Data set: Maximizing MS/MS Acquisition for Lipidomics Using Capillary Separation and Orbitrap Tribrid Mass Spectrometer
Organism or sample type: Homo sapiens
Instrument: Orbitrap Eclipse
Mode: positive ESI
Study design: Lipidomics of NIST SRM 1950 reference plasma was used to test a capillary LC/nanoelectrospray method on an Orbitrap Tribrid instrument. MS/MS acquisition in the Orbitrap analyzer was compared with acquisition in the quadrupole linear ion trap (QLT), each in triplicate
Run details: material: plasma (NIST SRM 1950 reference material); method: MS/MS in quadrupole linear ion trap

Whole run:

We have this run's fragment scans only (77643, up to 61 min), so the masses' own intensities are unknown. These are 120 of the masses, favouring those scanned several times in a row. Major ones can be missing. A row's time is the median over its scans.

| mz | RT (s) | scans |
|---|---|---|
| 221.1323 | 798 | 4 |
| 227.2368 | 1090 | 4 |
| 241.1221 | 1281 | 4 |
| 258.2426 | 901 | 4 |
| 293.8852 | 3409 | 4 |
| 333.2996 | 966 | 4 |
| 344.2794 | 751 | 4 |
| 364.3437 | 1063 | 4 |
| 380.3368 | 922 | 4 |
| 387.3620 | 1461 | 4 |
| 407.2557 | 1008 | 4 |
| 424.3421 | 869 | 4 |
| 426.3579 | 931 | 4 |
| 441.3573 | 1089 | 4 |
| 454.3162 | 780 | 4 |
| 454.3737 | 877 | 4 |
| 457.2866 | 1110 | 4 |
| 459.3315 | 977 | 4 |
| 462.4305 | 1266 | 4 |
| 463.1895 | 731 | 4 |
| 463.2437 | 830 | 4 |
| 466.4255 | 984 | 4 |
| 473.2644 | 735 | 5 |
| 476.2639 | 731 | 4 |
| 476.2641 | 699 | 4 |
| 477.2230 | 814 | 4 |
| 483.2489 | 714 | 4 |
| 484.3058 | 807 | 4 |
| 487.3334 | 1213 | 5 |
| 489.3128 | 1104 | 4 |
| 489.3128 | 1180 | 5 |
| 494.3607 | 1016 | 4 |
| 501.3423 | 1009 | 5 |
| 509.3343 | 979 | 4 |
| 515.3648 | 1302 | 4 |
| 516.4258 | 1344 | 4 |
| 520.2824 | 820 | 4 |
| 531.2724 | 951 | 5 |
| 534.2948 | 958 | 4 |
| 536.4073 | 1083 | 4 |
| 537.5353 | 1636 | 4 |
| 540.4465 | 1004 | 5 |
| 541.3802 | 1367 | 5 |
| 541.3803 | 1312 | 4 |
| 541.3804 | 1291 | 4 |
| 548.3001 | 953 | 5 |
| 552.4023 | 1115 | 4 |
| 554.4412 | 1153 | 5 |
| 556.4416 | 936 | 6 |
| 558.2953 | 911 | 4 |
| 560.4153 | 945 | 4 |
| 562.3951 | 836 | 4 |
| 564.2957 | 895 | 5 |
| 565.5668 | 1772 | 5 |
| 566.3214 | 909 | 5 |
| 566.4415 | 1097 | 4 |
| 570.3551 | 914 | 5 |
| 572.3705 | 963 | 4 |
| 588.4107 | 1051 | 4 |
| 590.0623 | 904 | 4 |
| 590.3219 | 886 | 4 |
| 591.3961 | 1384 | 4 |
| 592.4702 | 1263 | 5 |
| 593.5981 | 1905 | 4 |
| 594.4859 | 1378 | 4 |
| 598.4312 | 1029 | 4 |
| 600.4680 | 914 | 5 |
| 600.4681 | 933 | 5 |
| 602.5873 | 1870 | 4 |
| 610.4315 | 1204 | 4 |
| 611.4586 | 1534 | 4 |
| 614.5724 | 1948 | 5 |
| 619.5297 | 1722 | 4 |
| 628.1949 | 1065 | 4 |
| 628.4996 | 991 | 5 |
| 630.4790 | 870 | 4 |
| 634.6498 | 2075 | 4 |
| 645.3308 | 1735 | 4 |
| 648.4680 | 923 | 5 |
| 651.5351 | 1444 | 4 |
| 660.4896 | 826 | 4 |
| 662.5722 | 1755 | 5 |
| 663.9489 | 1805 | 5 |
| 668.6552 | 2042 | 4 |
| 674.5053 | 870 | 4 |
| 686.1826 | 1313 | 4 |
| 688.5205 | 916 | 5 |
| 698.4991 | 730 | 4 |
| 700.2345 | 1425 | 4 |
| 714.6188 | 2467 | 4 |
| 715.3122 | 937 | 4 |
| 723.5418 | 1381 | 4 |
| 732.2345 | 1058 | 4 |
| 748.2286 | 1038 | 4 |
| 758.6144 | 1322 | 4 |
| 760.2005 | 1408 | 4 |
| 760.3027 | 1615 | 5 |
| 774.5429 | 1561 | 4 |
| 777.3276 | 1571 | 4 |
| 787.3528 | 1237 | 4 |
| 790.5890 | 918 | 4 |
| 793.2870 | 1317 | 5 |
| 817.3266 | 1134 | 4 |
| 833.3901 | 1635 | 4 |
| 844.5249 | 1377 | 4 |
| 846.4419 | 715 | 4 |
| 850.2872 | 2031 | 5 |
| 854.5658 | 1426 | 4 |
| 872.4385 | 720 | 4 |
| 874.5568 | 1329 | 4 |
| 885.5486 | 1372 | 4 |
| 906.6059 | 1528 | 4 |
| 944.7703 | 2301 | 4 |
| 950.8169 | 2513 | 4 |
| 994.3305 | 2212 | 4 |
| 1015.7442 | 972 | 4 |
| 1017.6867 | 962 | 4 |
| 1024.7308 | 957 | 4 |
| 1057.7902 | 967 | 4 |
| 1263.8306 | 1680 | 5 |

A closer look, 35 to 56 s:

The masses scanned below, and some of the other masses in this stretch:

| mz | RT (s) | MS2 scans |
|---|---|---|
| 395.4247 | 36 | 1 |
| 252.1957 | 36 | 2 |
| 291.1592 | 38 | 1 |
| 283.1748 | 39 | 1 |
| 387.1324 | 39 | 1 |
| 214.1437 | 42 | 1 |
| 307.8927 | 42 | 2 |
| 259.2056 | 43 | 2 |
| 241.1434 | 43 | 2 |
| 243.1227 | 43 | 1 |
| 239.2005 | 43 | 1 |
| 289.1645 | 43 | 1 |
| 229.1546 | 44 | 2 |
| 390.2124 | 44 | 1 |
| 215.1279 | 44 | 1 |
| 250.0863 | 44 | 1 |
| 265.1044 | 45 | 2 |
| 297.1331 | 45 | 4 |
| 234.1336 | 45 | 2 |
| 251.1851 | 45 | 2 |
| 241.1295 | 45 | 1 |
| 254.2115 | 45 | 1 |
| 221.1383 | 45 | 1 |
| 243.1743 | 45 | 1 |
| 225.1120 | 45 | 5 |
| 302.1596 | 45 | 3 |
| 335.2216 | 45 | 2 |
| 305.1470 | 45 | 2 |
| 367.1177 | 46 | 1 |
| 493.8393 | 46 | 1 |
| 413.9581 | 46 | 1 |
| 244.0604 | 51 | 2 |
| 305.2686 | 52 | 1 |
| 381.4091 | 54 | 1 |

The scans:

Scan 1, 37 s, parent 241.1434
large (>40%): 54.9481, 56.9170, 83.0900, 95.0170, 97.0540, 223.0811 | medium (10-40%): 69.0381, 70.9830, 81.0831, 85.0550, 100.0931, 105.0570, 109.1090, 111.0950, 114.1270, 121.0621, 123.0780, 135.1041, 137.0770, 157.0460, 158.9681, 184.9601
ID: No formula scored well. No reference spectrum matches.

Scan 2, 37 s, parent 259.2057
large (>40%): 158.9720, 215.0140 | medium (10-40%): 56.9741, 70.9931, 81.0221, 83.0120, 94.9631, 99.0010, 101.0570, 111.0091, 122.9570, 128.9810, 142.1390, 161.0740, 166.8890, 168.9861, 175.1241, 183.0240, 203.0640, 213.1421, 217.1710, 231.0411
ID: No formula scored well. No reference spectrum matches.

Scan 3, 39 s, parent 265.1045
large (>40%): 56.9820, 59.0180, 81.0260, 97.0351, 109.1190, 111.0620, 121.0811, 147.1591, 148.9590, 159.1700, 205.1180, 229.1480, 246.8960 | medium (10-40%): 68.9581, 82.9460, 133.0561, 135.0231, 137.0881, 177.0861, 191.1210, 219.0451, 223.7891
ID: Best ion formula, uncertain: C12H18NaO5+. This ion alone may not settle the call. Much of the strong signal is not assigned to this ion.

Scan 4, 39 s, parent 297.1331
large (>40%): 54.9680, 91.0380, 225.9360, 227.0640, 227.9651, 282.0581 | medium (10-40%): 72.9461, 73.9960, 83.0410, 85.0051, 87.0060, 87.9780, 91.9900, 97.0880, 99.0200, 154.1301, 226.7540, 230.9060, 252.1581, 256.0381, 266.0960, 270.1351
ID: No formula scored well. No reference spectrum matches.

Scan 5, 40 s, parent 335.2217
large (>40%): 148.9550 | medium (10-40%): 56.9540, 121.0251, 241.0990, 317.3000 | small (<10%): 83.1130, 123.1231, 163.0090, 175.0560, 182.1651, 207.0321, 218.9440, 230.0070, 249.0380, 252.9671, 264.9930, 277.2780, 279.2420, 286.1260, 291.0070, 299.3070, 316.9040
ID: Best ion formula, uncertain: C20H31O4+.

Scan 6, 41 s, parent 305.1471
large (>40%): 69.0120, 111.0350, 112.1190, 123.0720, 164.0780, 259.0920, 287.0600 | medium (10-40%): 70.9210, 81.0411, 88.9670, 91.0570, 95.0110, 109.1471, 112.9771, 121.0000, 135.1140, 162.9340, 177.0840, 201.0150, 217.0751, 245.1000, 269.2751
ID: Best ion formula, uncertain: C14H22N2NaO4+. This ion alone may not settle the call.

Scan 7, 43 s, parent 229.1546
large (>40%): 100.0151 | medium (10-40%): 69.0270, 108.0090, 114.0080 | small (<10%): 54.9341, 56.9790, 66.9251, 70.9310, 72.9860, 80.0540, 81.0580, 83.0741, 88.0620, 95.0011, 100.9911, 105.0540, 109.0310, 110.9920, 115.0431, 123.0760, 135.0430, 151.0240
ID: Best ion formula, uncertain: C11H21N2O3+. This scan alone may not settle the call. Estimated probability 0.79.
Peak assignments: 105.0540: C4H9O3+

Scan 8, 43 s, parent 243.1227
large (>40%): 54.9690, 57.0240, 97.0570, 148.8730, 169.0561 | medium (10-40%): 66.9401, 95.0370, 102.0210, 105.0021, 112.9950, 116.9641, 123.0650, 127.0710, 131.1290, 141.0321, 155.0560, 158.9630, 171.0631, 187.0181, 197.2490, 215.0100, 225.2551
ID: Best ion formula, uncertain: C12H19O5+. This ion alone may not settle the call. Much of the strong signal is not assigned to this ion.

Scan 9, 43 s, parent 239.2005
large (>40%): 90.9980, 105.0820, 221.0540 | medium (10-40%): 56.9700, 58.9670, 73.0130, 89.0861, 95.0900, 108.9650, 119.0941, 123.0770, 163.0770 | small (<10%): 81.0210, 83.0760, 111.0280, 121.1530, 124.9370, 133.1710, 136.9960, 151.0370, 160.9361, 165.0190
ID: Best ion formula, uncertain: C15H27O2+. Much of the strong signal is not assigned to this ion.

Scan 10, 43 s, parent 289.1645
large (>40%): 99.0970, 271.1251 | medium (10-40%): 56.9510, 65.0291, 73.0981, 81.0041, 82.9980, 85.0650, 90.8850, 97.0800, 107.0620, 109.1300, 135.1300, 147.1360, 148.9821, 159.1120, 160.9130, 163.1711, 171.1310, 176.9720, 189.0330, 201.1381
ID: No formula scored well. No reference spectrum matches.

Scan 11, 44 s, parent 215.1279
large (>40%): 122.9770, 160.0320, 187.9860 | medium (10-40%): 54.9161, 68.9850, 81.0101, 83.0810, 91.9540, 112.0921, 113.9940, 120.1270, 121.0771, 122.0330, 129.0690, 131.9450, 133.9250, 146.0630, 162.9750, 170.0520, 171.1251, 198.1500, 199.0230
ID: No formula scored well. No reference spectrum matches.

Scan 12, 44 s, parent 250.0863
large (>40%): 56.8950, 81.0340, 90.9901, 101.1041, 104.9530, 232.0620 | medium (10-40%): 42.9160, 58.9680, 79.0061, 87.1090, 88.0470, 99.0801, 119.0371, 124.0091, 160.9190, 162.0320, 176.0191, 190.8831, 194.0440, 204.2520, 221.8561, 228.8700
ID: No formula scored well. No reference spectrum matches.

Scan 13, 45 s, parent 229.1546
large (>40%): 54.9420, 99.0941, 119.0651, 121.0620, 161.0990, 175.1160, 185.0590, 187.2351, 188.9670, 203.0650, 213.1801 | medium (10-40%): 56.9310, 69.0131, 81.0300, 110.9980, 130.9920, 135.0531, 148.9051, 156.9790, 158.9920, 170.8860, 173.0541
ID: Best ion formula, uncertain: C11H21N2O3+. This scan alone may not settle the call. Much of the strong signal is not assigned to this ion.

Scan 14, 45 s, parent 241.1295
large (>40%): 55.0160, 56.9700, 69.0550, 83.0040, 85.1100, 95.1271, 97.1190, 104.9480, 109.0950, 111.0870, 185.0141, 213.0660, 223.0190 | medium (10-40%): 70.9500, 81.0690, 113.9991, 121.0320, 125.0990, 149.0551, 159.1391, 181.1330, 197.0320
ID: No formula scored well. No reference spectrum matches.

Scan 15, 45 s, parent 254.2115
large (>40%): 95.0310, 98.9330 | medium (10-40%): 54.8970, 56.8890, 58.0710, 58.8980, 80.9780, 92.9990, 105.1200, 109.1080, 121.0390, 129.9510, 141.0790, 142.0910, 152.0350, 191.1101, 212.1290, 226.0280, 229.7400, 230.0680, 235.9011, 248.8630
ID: Best ion formula, uncertain: C15H28NO2+. Much of the strong signal is not assigned to this ion.

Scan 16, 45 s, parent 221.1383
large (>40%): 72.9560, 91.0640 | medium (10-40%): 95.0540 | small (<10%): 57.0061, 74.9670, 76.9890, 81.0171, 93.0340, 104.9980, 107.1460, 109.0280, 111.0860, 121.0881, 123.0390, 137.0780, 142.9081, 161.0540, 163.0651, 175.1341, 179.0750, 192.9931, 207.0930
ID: Best ion formula, uncertain: C10H21O5+. This ion alone may not settle the call. Much of the strong signal is not assigned to this ion.

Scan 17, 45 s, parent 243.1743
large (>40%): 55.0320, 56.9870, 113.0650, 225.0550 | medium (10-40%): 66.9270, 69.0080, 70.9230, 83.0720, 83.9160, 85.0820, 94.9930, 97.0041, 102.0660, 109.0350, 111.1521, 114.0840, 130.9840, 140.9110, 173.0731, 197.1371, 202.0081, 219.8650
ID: No formula scored well. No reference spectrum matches.

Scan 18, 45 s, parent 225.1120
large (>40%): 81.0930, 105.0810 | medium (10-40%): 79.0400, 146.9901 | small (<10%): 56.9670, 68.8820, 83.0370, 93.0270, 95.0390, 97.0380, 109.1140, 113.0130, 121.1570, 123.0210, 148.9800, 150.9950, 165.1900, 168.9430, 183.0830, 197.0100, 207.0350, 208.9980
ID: The ion is C12H17O4+. This scan alone may not settle the call.

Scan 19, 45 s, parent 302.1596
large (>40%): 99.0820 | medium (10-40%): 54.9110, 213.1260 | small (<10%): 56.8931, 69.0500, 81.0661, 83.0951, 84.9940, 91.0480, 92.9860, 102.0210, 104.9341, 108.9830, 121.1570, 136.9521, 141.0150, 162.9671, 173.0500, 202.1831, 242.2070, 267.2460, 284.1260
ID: The ion is C14H24NO6+. This scan alone may not settle the call. Much of the strong signal is not assigned to this ion.

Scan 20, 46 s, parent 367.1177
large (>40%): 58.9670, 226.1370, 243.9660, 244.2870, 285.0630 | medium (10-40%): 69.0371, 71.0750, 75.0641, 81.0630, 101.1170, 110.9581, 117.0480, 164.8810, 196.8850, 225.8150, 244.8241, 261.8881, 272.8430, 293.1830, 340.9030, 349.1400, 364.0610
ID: No formula scored well. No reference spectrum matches.

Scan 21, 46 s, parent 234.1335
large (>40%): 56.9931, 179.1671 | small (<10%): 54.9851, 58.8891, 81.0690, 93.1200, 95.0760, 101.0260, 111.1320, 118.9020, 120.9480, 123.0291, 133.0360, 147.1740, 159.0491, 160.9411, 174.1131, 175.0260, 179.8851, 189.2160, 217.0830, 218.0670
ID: Best ion formula, uncertain: C10H20NO5+. Much of the strong signal is not assigned to this ion.

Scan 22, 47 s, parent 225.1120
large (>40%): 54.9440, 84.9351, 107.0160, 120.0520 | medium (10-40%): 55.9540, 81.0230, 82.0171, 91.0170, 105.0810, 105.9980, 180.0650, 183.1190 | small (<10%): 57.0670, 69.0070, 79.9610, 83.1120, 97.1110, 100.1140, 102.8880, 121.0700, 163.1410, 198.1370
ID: The ion is C12H17O4+. This scan alone may not settle the call. Much of the strong signal is not assigned to this ion.

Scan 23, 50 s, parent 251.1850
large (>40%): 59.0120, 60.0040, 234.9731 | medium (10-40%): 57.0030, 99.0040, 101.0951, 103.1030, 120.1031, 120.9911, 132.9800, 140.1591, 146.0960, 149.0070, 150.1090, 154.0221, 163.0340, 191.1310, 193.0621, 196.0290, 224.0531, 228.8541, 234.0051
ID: No formula scored well. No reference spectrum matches.

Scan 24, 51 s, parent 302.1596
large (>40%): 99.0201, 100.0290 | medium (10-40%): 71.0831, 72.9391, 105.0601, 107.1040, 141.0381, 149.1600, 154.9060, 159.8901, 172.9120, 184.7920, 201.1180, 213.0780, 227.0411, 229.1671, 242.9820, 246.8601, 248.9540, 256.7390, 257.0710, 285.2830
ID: The ion is C14H24NO6+. This scan alone may not settle the call. Much of the strong signal is not assigned to this ion.

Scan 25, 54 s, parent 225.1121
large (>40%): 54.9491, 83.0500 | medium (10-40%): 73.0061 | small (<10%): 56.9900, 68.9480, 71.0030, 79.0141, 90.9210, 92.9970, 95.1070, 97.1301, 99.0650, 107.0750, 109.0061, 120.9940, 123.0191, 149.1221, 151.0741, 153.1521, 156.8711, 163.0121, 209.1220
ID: The ion is C12H17O4+. This scan alone may not settle the call. Much of the strong signal is not assigned to this ion.

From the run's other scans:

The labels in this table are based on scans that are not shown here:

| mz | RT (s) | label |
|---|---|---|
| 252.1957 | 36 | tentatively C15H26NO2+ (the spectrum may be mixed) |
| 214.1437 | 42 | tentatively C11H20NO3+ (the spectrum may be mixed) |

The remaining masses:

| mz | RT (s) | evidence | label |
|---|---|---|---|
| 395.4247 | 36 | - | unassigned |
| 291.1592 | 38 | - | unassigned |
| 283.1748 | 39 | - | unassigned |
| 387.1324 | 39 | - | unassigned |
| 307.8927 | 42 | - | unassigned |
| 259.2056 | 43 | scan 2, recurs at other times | unassigned (perhaps background, or a peak's tail) |
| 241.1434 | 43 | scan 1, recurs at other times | unassigned (perhaps background, or a peak's tail) |
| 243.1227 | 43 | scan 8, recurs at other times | tentatively C12H19O5+ (the spectrum may be mixed) (perhaps background, or a peak's tail) |
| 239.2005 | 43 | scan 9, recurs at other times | tentatively C15H27O2+ (the spectrum may be mixed) (perhaps background, or a peak's tail) |
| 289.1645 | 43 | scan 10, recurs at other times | unassigned (perhaps background, or a peak's tail) |
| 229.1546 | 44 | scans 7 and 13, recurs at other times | tentatively C11H21N2O3+ (perhaps background, or a peak's tail) |
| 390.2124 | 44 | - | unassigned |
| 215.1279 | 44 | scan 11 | unassigned |
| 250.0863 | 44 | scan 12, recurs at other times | unassigned (perhaps background, or a peak's tail) |
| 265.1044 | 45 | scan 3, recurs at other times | tentatively C12H18NaO5+ (the spectrum may be mixed) (perhaps background, or a peak's tail) |
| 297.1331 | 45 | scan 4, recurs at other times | unassigned (perhaps background, or a peak's tail) |
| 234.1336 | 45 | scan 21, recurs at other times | tentatively C10H20NO5+ (the spectrum may be mixed) (perhaps background, or a peak's tail) |
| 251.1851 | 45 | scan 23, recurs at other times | unassigned (perhaps background, or a peak's tail) |
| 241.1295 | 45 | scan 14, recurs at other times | unassigned (perhaps background, or a peak's tail) |
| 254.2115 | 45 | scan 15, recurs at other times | tentatively C15H28NO2+ (the spectrum may be mixed) (perhaps background, or a peak's tail) |
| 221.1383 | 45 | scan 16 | tentatively C10H21O5+ (the spectrum may be mixed) |
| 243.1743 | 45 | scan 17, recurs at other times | unassigned (perhaps background, or a peak's tail) |
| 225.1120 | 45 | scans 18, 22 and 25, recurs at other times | probably C12H17O4+ (perhaps background, or a peak's tail) |
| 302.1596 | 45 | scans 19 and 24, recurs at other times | probably C14H24NO6+ (the spectrum may be mixed) (perhaps background, or a peak's tail) |
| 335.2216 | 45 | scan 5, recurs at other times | tentatively C20H31O4+ (perhaps background, or a peak's tail) |
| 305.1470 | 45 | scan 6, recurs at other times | tentatively C14H22N2NaO4+ (perhaps background, or a peak's tail) |
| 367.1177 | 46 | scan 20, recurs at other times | unassigned (perhaps background, or a peak's tail) |
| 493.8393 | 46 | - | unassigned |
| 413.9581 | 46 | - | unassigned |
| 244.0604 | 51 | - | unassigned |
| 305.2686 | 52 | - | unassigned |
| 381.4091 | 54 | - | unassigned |